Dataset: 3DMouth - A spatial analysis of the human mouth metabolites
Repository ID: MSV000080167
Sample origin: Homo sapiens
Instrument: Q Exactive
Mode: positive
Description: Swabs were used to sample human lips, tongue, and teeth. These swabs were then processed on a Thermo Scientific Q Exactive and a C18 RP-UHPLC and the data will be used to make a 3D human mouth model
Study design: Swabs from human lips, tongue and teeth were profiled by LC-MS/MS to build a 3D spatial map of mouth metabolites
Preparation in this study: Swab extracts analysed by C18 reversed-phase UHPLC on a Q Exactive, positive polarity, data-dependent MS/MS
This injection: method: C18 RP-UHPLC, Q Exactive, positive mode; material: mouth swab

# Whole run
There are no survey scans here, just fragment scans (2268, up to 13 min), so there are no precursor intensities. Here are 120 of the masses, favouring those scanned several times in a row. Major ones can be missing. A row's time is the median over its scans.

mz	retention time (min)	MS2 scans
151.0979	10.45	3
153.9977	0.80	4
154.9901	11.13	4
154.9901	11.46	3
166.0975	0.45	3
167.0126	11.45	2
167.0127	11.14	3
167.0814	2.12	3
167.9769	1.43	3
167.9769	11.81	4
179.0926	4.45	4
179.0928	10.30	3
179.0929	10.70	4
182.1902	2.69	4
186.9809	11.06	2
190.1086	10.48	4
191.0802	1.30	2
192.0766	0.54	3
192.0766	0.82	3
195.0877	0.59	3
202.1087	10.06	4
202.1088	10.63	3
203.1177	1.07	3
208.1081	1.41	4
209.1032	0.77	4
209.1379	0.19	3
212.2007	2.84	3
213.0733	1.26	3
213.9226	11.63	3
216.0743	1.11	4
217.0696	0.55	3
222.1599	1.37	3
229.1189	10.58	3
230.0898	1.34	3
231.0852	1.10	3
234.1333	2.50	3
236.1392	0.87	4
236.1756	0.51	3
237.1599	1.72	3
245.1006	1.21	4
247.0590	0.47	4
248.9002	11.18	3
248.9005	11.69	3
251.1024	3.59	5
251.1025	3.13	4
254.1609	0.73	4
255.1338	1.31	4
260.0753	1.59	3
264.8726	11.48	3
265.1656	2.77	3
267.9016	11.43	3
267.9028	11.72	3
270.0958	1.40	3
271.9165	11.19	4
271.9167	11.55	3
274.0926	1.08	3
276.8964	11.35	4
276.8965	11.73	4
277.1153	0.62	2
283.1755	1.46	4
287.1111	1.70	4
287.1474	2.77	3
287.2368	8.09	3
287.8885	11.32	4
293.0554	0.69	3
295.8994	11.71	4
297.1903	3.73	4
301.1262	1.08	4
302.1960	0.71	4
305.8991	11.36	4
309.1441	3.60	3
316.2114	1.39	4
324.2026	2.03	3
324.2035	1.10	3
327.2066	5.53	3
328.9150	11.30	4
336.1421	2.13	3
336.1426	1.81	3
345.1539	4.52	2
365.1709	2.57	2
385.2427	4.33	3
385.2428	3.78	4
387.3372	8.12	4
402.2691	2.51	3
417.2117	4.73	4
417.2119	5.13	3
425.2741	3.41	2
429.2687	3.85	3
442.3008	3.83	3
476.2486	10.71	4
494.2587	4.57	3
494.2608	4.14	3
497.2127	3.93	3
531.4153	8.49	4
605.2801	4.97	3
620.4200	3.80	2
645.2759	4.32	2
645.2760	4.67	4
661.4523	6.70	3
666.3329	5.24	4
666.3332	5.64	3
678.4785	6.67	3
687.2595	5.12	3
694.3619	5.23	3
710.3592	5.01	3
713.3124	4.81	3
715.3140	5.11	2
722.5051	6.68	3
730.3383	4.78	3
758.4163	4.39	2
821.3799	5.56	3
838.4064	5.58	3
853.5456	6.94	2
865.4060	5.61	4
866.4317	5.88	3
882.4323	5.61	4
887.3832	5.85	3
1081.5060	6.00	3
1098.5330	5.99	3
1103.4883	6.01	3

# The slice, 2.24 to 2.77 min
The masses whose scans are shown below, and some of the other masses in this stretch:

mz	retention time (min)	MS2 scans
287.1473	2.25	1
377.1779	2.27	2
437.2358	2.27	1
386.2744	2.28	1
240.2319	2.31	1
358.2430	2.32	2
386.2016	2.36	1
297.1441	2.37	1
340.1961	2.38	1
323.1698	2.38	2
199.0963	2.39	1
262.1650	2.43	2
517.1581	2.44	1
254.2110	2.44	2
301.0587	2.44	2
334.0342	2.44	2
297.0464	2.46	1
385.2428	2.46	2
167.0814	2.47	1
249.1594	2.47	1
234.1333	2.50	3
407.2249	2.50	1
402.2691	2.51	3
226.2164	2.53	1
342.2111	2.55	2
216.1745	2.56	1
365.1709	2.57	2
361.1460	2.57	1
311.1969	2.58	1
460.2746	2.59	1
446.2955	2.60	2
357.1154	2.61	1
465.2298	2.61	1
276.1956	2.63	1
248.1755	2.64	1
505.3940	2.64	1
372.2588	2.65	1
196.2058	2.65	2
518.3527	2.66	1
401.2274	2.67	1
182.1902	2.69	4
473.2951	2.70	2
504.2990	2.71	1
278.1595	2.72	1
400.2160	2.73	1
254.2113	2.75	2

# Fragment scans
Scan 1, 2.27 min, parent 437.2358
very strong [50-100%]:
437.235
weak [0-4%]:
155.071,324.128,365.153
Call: Ion formula C18H38NaO10+; adduct and structure open. Another ion of the same compound would help confirm this.

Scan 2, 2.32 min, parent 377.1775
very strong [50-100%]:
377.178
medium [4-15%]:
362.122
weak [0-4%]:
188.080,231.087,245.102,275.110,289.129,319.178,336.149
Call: Ion formula C15H30NaO9+; adduct and structure open. Another ion of the same compound would help confirm this.

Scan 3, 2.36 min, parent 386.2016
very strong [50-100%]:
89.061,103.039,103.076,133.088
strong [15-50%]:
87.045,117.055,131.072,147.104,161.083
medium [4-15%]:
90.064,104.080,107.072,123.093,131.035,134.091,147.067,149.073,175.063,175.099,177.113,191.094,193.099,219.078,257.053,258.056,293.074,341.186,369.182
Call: Best ion formula, uncertain: C15H32NO10+.
Assigned peaks: 87.045 = C4H7O2+; 89.061 = C4H9O2+; 103.039 = C4H7O3+; 103.076 = C5H11O2+; 107.072 = C4H11O3+; 117.055 = C5H9O3+; 131.035 = C5H7O4+; 147.067 = C6H11O4+; 177.113 = C8H17O4+; 191.094 = C8H15O5+ (C7H17NO5 lost); 257.053 = C7H13O10+ (C8H19N lost)

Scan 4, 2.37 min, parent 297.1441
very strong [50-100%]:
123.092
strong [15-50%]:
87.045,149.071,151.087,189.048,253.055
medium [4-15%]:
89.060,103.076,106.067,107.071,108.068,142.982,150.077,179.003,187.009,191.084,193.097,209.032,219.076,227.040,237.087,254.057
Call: Mass differences fit C6H10O4 to 151.087. Low-mass fragments fit 107.071 C4H11O3+, 89.060 C4H9O2+, 87.045 C4H7O2+. No confident formula. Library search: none.

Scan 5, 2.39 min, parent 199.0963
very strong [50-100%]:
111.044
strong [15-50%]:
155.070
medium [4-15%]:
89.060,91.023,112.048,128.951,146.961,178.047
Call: Ion formula C10H15O4+; adduct and structure open. This scan alone may not settle the call.
Assigned peaks: 89.060 = C4H9O2+ (C6H6O2 lost); 111.044 = C6H7O2+ (C4H8O2 lost)

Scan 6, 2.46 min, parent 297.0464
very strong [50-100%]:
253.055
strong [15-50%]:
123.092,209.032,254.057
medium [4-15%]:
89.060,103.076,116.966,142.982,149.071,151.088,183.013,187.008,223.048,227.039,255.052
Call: Low-mass fragments fit 89.060 C4H9O2+. Formula candidates: C12H14N2O3PS+, score 0.49. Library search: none.

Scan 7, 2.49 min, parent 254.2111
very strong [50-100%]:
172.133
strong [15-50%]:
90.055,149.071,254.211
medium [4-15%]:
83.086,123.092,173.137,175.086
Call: Ion formula C15H28NO2+; adduct and structure open. This scan alone may not settle the call.
Assigned peaks: 83.086 = C6H11+ (C9H17NO2 lost); 90.055 = C3H8NO2+ (C12H20 lost); 172.133 = C9H18NO2+ (C6H10 lost); 254.211 = C15H28NO2+ (precursor)

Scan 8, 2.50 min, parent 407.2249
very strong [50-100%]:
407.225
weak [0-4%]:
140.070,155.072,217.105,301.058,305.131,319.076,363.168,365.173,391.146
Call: Ion formula C17H36NaO9+; adduct and structure open. Another ion of the same compound would help confirm this.

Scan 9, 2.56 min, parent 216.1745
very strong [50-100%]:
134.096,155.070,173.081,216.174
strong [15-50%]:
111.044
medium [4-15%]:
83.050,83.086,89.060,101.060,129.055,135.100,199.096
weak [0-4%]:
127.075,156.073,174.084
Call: Low-mass fragments fit 83.086 C6H11+. No confident formula. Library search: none.

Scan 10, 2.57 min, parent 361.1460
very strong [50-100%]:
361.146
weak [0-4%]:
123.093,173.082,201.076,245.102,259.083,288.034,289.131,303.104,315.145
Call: C14H26NaO9+; most likely C14H26O9 as [M+Na]+. No structure assigned. This scan alone may not settle the call.
Structure candidates for C14H26O9 [M+Na]+, most likely first: O=C(O)CCOCCOCCOCCOCCOCCC(=O)O: 0.29; other: 0.71
Assigned peaks: 173.082 = C8H13O4+ (C6H13NaO5 lost); 259.083 = C11H15O7+; 289.131 = C13H21O7+; 303.104 = C11H20NaO8+ (C3H6O lost); 361.146 = C14H26NaO9+ (precursor)

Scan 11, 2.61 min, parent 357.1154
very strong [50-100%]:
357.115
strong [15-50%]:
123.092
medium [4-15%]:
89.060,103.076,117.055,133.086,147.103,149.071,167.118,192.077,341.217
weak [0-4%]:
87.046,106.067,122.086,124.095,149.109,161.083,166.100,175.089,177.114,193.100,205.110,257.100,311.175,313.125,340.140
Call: Low-mass fragments fit 117.055 C5H9O3+, 89.060 C4H9O2+, 87.046 C4H7O2+. Commonly read as 89.060 (polyethylene glycol unit), though other structures fit. No confident formula. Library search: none.

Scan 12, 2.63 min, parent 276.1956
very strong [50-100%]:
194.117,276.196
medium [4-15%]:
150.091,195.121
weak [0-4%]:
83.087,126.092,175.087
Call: Best ion formula, uncertain: C17H26NO2+.
Assigned peaks: 83.087 = C6H11+ (C11H15NO2 lost); 126.092 = C7H12NO+ (C10H14O lost); 150.091 = C9H12NO+ (C8H14O lost); 194.117 = C11H16NO2+ (C6H10 lost); 276.196 = C17H26NO2+ (precursor)

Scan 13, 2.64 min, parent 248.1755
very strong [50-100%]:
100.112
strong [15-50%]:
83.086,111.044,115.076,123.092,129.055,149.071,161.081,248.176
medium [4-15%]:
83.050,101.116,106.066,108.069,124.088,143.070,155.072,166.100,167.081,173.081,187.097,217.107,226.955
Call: C14H22N3O+; most likely C14H21N3O as [M+H]+. No structure assigned.
Structure candidates for C14H21N3O [M+H]+, most likely first: 1-(3-amino-4-methylphenyl)-3-cyclohexylurea, Cc1ccc(NC(=O)NC2CCCCC2)cc1N: 0.11; 1-(5-amino-2-methylphenyl)-3-cyclohexylurea, Cc1ccc(N)cc1NC(=O)NC1CCCCC1: 0.09; 1-(3-amino-2-methylphenyl)-3-cyclohexylurea, Cc1c(N)cccc1NC(=O)NC1CCCCC1: 0.08; other: 0.72
Assigned peaks: 83.050 = C5H7O+ (C9H15N3 lost); 83.086 = C6H11+ (C8H11N3O lost); 100.112 = C6H14N+ (C8H8N2O lost); 106.066 = C7H8N+ (C7H14N2O lost); 123.092 = C7H11N2+ (C7H11NO lost); 149.071 = C8H9N2O+ (C6H13N lost); 248.176 = C14H22N3O+ (precursor)

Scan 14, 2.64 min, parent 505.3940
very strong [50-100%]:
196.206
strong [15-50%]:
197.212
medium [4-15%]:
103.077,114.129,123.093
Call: Low-mass fragments fit 114.129 C7H16N+, 103.077 C5H11O2+. No confident formula. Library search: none.

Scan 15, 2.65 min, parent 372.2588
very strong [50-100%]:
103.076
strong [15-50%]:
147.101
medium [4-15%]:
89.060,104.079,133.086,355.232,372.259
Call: Likely COCCOCCOCCOCCOCCOCCOCCOC (C16H34O8, [M+NH4]+). Likely class: Organooxygen compounds.
Structure candidates for C16H34O8 [M+NH4]+, most likely first: COCCOCCOCCOCCOCCOCCOCCOC: 0.80; other: 0.20
Assigned peaks: 89.060 = C4H9O2+ from *COCCOC; 103.076 = C5H11O2+ from *CCOCCOC; 147.101 = C7H15O3+ from *CCOCCOCCOC; 355.232 = C16H35O8+ (NH3 lost); 372.259 = C16H38NO8+ (precursor)

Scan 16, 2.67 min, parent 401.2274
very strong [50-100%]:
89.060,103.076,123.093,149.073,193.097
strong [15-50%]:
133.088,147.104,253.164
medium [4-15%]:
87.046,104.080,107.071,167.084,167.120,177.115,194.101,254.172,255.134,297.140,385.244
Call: C19H33N2O7+; most likely C19H32N2O7 as [M+H]+. No structure assigned.
Assigned peaks: 87.046 = C4H7O2+; 89.060 = C4H9O2+; 103.076 = C5H11O2+; 107.071 = C4H11O3+; 123.093 = C7H11N2+; 193.097 = C10H13N2O2+; 253.164 = C11H25O6+ (C8H8N2O lost); 255.134 = C12H19N2O4+ (C7H14O3 lost)

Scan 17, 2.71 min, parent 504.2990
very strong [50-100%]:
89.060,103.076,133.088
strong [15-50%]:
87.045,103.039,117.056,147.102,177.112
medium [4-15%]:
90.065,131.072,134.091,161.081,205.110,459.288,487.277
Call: C21H46NO12+; most likely C21H42O12 as [M+NH4]+. No structure assigned.
Structure candidates for C21H42O12 [M+NH4]+, most likely first: COC(=O)COCCOCCOCCOCCOCCOCCOCCOCCOCCO: 0.21; other: 0.79
Assigned peaks: 87.045 = C4H7O2+; 89.060 = C4H9O2+; 103.039 = C4H7O3+; 103.076 = C5H11O2+; 117.056 = C5H9O3+; 131.072 = C6H11O3+; 147.102 = C7H15O3+; 161.081 = C7H13O4+; 177.112 = C8H17O4+; 487.277 = C21H43O12+ (NH3 lost)

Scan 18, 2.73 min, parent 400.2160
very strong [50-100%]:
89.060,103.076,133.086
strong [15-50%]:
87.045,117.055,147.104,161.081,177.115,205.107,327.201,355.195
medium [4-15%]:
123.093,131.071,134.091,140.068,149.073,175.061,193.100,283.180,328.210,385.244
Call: Mass differences fit CH3NO to 355.195. Low-mass fragments fit 123.093 C7H11N2+, 117.055 C5H9O3+, 89.060 C4H9O2+, 87.045 C4H7O2+. Commonly read as 89.060 (polyethylene glycol unit), though other structures fit. No confident formula. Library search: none.

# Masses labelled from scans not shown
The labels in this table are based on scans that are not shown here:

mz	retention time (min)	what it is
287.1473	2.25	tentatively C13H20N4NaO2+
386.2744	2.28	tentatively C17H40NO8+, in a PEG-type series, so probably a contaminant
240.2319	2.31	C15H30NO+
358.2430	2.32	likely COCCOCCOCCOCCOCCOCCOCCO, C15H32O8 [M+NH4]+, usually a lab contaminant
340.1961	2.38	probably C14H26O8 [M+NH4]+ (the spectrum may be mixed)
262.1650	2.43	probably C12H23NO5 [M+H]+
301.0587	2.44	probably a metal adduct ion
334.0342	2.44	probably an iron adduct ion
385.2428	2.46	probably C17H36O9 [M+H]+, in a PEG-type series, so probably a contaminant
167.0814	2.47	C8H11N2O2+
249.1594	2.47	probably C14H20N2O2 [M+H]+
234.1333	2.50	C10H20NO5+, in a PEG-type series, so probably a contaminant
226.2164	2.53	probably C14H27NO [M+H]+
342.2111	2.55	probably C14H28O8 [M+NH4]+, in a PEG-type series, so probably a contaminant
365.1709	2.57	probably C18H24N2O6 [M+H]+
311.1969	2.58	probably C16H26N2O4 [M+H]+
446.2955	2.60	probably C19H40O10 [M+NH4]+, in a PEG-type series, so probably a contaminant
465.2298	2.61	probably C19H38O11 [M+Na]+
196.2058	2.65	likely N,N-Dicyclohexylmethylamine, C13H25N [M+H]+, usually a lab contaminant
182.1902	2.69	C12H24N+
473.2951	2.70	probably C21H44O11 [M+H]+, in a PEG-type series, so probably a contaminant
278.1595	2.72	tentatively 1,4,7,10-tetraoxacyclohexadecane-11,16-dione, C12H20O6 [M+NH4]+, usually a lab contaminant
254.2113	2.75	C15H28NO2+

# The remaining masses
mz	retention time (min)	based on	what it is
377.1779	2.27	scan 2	probably C15H30NaO9+
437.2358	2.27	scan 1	probably C18H38NaO10+
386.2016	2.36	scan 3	tentatively C15H32NO10+
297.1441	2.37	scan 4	unassigned
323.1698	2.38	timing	probably [M+H]+ of the molecule that gives 340.1961 (C14H26O8)
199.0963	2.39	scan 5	probably C10H15O4+
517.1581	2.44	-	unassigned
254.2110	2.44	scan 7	probably C15H28NO2+
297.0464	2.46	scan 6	unassigned
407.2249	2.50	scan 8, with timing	probably [M+Na]+ of the molecule that gives 385.2428 (C17H36O9), in a PEG-type series, so probably a contaminant
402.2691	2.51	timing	probably [M+NH4]+ of the molecule that gives 385.2428 (C17H36O9), in a PEG-type series, so probably a contaminant
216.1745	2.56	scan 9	unassigned
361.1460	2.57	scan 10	probably C14H26O9 [M+Na]+
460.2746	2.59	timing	probably [M+NH4]+ of the molecule that gives 465.2298 (C19H38O11)
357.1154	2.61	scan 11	unassigned
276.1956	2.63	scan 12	tentatively C17H26NO2+
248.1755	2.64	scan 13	probably C14H21N3O [M+H]+
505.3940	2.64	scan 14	unassigned
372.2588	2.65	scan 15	likely COCCOCCOCCOCCOCCOCCOCCOC, C16H34O8 [M+NH4]+, usually a lab contaminant
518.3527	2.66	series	probably a PEG-type polymer or detergent, in a series 44.026 Da apart in neutral mass
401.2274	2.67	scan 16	probably C19H32N2O7 [M+H]+
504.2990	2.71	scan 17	probably C21H42O12 [M+NH4]+
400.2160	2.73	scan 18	unassigned

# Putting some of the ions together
- At 2.38 min, 2 masses probably come from one molecule, C14H26O8: 340.1961 [M+NH4]+ and 323.1698 [M+H]+.
- At 2.46 min, 3 masses probably come from one molecule, C17H36O9, in a PEG-type series, so probably a contaminant: 385.2428 [M+H]+, 407.2249 [M+Na]+ and 402.2691 [M+NH4]+.
- At 2.61 min, 2 masses probably come from one molecule, C19H38O11: 465.2298 [M+Na]+ and 460.2746 [M+NH4]+.